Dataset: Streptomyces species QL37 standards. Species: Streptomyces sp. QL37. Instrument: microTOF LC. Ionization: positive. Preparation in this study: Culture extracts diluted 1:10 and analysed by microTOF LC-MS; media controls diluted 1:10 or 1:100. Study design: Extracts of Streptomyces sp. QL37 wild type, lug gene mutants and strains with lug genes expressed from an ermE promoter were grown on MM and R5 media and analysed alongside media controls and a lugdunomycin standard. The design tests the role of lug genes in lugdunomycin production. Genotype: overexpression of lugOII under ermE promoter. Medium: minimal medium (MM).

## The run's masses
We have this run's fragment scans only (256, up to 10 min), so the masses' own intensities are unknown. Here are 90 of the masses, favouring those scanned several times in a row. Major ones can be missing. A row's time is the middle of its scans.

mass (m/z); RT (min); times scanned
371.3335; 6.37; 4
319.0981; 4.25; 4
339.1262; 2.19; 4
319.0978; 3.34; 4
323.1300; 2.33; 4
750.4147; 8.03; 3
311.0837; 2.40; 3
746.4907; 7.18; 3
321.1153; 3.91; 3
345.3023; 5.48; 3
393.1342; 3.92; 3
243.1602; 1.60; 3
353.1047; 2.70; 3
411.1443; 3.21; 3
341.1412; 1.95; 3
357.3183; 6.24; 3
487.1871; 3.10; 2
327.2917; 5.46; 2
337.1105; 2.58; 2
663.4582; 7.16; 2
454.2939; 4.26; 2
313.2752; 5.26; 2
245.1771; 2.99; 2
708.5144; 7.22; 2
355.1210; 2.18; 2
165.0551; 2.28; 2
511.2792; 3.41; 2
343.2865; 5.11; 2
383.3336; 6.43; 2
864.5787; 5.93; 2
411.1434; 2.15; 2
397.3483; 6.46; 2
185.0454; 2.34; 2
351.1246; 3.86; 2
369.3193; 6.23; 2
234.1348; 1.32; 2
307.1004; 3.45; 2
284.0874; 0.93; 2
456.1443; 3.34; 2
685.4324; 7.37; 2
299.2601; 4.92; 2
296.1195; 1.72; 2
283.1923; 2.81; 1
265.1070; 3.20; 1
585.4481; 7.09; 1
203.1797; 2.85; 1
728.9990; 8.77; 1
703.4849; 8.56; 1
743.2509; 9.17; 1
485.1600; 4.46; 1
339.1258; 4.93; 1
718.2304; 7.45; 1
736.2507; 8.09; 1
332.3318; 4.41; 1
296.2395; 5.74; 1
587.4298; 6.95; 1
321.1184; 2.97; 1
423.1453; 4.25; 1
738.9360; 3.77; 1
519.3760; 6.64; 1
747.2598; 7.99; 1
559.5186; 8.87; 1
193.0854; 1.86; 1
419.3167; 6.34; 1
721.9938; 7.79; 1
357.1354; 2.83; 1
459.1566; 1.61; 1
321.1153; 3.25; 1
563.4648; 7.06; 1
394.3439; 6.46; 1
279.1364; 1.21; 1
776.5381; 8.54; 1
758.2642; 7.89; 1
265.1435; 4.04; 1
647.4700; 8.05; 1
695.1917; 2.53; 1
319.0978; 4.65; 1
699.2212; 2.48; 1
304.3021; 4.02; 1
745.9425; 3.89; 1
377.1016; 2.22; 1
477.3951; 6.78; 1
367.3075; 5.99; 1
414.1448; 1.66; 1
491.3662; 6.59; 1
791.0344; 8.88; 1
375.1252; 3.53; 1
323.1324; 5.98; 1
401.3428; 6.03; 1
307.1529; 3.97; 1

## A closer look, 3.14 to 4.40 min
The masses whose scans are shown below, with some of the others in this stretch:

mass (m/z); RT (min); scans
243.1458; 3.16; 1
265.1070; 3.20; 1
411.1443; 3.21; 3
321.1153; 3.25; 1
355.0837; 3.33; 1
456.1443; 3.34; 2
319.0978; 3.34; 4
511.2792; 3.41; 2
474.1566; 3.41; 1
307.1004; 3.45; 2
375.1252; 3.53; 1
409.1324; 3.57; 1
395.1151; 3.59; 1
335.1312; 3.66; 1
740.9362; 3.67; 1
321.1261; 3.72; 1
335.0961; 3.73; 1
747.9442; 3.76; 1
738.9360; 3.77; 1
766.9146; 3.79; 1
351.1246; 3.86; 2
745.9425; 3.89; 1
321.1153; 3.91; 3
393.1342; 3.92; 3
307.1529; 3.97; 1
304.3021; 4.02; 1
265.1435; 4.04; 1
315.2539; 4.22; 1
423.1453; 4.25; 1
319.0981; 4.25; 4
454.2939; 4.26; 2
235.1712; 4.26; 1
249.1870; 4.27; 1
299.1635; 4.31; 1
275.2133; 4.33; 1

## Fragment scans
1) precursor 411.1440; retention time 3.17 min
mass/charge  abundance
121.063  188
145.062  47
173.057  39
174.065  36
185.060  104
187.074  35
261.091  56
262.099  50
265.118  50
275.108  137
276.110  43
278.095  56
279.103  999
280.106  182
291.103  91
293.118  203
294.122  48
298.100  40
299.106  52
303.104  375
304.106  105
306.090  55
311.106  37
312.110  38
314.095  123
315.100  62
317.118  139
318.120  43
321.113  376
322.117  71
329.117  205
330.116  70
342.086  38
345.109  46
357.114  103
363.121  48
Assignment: Candidate ion formulas, none certain: C21H24NaO7+, score 0.23. Precursor loses 3 H2O to 357.114.

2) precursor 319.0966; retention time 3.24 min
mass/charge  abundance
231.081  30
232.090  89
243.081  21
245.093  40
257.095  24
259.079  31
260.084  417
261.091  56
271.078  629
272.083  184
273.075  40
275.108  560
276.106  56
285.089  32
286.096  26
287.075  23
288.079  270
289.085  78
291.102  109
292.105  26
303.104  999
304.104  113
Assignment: The ion is C20H15O4+. A better scan would help confirm this.
Peaks: 291.102 C19H15O3+ (loss of CO) | 289.085 C19H13O3+ (loss of CH2O) | 275.108 C19H15O2+ (loss of CO2) | 271.078 C19H11O2+ (loss of CH4O2) | 261.091 C18H13O2+ (loss of C2H2O2)

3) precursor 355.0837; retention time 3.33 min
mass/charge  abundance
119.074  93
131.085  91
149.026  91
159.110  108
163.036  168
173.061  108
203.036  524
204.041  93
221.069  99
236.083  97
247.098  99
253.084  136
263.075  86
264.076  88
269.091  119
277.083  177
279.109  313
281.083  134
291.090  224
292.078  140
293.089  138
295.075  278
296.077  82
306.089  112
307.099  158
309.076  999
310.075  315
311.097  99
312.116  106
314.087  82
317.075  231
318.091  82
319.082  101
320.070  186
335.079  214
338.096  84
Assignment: Ion formula probably C19H15O7+. A better scan would help confirm this.

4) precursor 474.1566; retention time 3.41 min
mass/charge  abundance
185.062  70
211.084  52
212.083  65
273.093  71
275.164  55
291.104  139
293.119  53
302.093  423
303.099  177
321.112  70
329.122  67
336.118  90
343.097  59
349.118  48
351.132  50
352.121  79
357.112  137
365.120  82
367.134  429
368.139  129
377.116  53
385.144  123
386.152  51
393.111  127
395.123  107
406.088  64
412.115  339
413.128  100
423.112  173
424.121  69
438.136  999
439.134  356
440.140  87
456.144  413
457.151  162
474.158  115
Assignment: C27H23NO7, [M+H]+: Lugdunomycin or an isomer (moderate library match). COc1cccc2c1C(O)C13CC(O)CC1(C(=O)NC3=O)C21Oc2cc(C)cc3ccc(O)c1c23. Belongs to Lignans, neolignans and related compounds > Aryltetralin lignans.
Peaks: 474.158 C27H24NO7+ (precursor) | 456.144 C27H22NO6+ (loss of H2O) | 438.136 C27H20NO5+ (loss of 2 H2O) | 412.115 C25H18NO5+ (loss of C2H6O2) | 406.088 C22H16NO7+ (loss of C5H8) | 393.111 C26H17O4+ | 385.144 C25H21O4+ (loss of C2H3NO3) | 377.116 C26H17O3+ | 367.134 C25H19O3+ (loss of C2H5NO4) | 291.104 C19H15O3+ (loss of C8H9NO4) | 273.093 C19H13O2+ | 185.062 C12H9O2+

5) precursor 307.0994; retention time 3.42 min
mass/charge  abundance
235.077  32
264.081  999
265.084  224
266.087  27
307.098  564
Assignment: Candidate ion formulas, none certain: C19H15O4+, score 0.58. Top candidate: [M+H]+ of C19H14O4.

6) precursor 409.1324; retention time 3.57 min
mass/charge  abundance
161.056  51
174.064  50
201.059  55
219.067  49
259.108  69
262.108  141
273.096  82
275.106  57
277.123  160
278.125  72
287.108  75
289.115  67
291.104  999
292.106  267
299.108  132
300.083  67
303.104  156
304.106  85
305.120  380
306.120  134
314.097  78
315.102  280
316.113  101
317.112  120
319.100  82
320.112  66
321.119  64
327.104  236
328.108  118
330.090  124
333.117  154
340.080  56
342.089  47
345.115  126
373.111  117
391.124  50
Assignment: Likely formula C23H20O7 ([M+H]+, ion C23H21O7+).
Peaks: 345.115 C22H17O4+ (loss of CH2O2 + H2O) | 327.104 C22H15O3+ | 319.100 C20H15O4+ (loss of C3H6O3) | 315.102 C21H15O3+ (loss of C2H6O4) | 305.120 C20H17O3+ (loss of C3H4O4) | 303.104 C20H15O3+ (loss of C3H6O4) | 299.108 C21H15O2+ (loss of C2H6O5) | 291.104 C19H15O3+ (loss of C4H6O4) | 287.108 C20H15O2+ (loss of C3H6O5) | 277.123 C19H17O2+ (loss of C4H4O5) | 275.106 C19H15O2+ (loss of C4H6O5) | 219.067 C12H11O4+ (loss of C11H10O3)

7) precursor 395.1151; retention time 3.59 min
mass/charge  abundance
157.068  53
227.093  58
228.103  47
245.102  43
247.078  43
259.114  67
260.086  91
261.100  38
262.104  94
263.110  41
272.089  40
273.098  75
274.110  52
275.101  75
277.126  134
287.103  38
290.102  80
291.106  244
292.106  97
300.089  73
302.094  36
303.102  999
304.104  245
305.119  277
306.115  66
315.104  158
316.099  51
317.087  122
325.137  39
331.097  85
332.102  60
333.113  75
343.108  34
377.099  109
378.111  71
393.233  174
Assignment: Likely formula C22H18O7 ([M+H]+, ion C22H19O7+).
Peaks: 377.099 C22H17O6+ (loss of H2O) | 333.113 C21H17O4+ (loss of CH2O3) | 331.097 C21H15O4+ (loss of CH2O2 + H2O) | 315.104 C21H15O3+ (loss of CH4O4) | 305.119 C20H17O3+ (loss of C2H2O4) | 303.102 C20H15O3+ (loss of C2H4O4) | 259.114 C19H15O+ (loss of C3H4O6) | 247.078 C17H11O2+ (loss of C5H8O5)

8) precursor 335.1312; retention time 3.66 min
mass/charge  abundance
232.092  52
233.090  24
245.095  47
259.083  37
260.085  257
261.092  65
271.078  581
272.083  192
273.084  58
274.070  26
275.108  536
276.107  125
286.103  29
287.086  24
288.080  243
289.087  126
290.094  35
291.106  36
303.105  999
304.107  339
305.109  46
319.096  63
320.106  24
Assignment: Likely formula C21H18O4 ([M+H]+, ion C21H19O4+).
Peaks: 319.096 C20H15O4+ (loss of CH4) | 303.105 C20H15O3+ (loss of CH4O) | 289.087 C19H13O3+ (loss of C2H6O) | 275.108 C19H15O2+ (loss of C2H4O2) | 271.078 C19H11O2+ | 261.092 C18H13O2+ (loss of C3H6O2) | 245.095 C18H13O+ (loss of C3H6O3)

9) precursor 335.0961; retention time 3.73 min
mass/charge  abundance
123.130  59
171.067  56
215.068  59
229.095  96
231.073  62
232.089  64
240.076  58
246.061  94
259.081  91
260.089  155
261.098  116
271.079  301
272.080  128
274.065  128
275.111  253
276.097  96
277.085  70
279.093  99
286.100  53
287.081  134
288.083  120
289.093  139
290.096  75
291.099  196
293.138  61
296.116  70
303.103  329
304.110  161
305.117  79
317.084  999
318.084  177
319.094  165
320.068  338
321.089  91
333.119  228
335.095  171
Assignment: Ion formula probably C20H15O5+. A better scan would help confirm this.

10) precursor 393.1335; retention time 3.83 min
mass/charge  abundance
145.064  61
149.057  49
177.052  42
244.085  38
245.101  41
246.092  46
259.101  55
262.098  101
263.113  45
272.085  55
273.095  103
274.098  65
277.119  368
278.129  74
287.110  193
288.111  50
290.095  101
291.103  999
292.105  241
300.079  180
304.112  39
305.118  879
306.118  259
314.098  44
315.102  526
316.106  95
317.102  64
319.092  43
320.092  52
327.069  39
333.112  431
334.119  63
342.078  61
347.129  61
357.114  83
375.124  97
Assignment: Ion formula probably C23H21O6+.
Peaks: 375.124 C23H19O5+ (loss of H2O) | 357.114 C23H17O4+ (loss of 2 H2O) | 347.129 C22H19O4+ (loss of CH2O2) | 333.112 C21H17O4+ (loss of C2H4O2) | 317.102 C17H17O6+ (loss of C6H4) | 315.102 C21H15O3+ (loss of C2H6O3) | 305.118 C20H17O3+ (loss of C3H4O3) | 291.103 C19H15O3+ (loss of C4H6O3) | 277.119 C19H17O2+ (loss of C4H4O4) | 145.064 C10H9O+

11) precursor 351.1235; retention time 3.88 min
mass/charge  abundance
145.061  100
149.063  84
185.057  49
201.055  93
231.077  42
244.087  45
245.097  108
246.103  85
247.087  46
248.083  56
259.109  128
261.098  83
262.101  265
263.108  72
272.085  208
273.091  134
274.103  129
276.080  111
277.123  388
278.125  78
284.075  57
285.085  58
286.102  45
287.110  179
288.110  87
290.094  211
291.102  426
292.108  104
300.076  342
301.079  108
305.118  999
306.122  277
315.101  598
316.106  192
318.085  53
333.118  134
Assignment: Likely formula C21H18O5 ([M+H]+, ion C21H19O5+).
Peaks: 315.101 C21H15O3+ (loss of 2 H2O) | 305.118 C20H17O3+ (loss of CH2O2) | 291.102 C19H15O3+ (loss of C2H4O2) | 287.110 C20H15O2+ (loss of CH2O2 + H2O) | 277.123 C19H17O2+ (loss of C2H2O3) | 273.091 C19H13O2+ (loss of C2H6O3) | 263.108 C18H15O2+ (loss of C3H4O3) | 259.109 C19H15O+ (loss of C2H4O4) | 245.097 C18H13O+ (loss of C3H6O4) | 201.055 C12H9O3+ (loss of C9H10O2)

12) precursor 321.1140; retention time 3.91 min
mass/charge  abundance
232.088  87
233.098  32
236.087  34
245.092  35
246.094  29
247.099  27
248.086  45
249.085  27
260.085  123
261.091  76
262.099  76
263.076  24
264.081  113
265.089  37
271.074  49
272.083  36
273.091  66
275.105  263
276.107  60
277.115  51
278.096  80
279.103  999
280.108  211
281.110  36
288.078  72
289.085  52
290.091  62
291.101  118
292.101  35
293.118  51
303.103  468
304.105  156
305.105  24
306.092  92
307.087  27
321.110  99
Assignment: Ion formula probably C20H17O4+.
Peaks: 321.110 C20H17O4+ (precursor) | 303.103 C20H15O3+ (loss of H2O) | 293.118 C19H17O3+ (loss of CO) | 291.101 C19H15O3+ (loss of CH2O) | 289.085 C19H13O3+ (loss of CH4O) | 279.103 C18H15O3+ (loss of C2H2O) | 275.105 C19H15O2+ (loss of CH2O2) | 273.091 C19H13O2+ (loss of CH4O2) | 271.074 C19H11O2+ | 261.091 C18H13O2+ (loss of C2H4O2)

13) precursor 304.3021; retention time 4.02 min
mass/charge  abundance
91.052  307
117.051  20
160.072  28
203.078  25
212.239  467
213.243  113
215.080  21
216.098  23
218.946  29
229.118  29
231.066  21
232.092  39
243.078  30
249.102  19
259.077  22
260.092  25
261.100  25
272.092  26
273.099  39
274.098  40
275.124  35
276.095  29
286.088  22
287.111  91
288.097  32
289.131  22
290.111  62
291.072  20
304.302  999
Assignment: The ion is C21H38N+. A better scan would help confirm this.

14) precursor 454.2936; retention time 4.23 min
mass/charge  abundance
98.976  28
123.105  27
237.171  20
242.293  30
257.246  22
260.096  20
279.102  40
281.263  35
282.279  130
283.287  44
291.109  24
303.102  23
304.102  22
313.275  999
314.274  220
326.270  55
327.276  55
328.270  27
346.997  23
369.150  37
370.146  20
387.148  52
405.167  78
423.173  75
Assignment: [M+H]+ of LPE 16:0, C21H44NO7P (rule-based lipid annotation).
Peaks: 326.270 C19H36NO3+ | 313.275 C19H37O3+ (loss of C2H8NO4P) | 282.279 C18H36NO+ (loss of C3H9O6P)

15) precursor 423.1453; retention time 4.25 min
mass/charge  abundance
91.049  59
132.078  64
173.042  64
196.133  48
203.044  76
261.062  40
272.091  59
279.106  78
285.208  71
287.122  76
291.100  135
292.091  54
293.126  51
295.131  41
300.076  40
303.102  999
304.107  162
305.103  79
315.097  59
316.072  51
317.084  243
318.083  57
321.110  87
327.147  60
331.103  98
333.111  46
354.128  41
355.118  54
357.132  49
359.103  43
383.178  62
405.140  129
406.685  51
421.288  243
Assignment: Likely formula C24H22O7 ([M+H]+, ion C24H23O7+). A better scan would help confirm this.
Peaks: 357.132 C20H21O6+ (loss of C4H2O) | 355.118 C20H19O6+ (loss of C4H4O) | 333.111 C21H17O4+ (loss of C3H6O3) | 321.110 C20H17O4+ (loss of C4H6O3) | 317.084 C20H13O4+ (loss of C4H10O3) | 305.103 C16H17O6+ (loss of C8H6O) | 303.102 C20H15O3+ (loss of C4H8O4) | 295.131 C19H19O3+ (loss of C5H4O4) | 291.100 C19H15O3+ (loss of C5H8O4)

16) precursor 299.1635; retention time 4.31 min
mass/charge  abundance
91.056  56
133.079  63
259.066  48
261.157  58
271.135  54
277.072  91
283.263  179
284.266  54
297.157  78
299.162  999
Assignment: The ion is C17H24NaO3+. Another ion of the same compound would help confirm this.

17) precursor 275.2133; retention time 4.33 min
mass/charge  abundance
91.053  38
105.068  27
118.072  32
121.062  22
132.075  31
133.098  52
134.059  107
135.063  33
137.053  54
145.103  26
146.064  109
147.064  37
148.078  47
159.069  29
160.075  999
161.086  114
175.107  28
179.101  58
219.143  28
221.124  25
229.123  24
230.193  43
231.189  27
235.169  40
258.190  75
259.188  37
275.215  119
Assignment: Tentatively 3-[2-(heptylamino)ethyl]-1H-indol-5-ol, CCCCCCCNCCc1c[nH]c2ccc(O)cc12 or a related isomer (C17H26N2O, [M+H]+). Class: Indoles and derivatives.
Peaks: 275.215 C17H27N2O+ (precursor) | 230.193 C16H24N+ (loss of CH3NO) | 160.075 C10H10NO+ (loss of C7H17N) | 134.059 C8H8NO+ (loss of C9H19N)

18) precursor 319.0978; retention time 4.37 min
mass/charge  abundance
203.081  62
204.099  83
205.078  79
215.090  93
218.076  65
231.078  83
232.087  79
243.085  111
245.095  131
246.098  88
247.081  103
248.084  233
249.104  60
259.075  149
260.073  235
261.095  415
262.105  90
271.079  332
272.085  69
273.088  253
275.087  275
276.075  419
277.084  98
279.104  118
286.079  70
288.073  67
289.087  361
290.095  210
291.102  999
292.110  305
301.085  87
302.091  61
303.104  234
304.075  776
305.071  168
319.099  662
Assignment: Likely formula C20H14O4 ([M+H]+, ion C20H15O4+). A better scan would help confirm this.
Peaks: 319.099 C20H15O4+ (precursor) | 301.085 C20H13O3+ (loss of H2O) | 291.102 C19H15O3+ (loss of CO) | 289.087 C19H13O3+ (loss of CH2O) | 277.084 C18H13O3+ (loss of C2H2O) | 273.088 C19H13O2+ (loss of CH2O2) | 259.075 C18H11O2+ (loss of C2H4O2) | 245.095 C18H13O+ (loss of C2H2O3) | 231.078 C17H11O+ (loss of C3H4O3)

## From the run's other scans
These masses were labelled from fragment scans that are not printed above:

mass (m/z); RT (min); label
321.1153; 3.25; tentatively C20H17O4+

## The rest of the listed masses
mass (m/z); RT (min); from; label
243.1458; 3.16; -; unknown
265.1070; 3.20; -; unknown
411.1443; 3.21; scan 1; unknown
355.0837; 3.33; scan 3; tentatively C19H15O7+
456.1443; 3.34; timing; probably [M+H-H2O]+ of the molecule that gives 474.1566 (tentatively Lugdunomycin or an isomer)
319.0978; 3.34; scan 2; probably C20H15O4+
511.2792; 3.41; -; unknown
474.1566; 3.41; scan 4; tentatively Lugdunomycin or an isomer, C27H23NO7 [M+H]+
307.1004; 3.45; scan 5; unknown
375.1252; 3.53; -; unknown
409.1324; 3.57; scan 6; probably C23H20O7 [M+H]+
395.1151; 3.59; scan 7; probably C22H18O7 [M+H]+
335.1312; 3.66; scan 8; probably C21H18O4 [M+H]+
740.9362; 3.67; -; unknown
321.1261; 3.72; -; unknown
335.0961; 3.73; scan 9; tentatively C20H15O5+
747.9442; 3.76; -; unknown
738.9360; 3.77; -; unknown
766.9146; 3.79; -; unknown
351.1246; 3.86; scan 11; probably C21H18O5 [M+H]+
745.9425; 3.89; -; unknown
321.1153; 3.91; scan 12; tentatively C20H17O4+
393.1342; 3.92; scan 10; tentatively C23H21O6+
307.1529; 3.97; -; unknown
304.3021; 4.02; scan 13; probably C21H38N+
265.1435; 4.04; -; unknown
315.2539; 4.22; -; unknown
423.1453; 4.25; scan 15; probably C24H22O7 [M+H]+
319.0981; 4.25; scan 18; probably C20H14O4 [M+H]+
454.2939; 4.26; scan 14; LPE 16:0, C21H44NO7P [M+H]+
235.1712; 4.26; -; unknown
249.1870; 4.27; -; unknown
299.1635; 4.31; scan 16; probably C17H24NaO3+
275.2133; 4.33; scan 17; tentatively 3-[2-(heptylamino)ethyl]-1H-indol-5-ol or an isomer, C17H26N2O [M+H]+

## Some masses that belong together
- At 3.41 min, 2 masses probably come from one molecule, tentatively Lugdunomycin or an isomer (C27H23NO7): 474.1566 [M+H]+ and 456.1443 [M+H-H2O]+.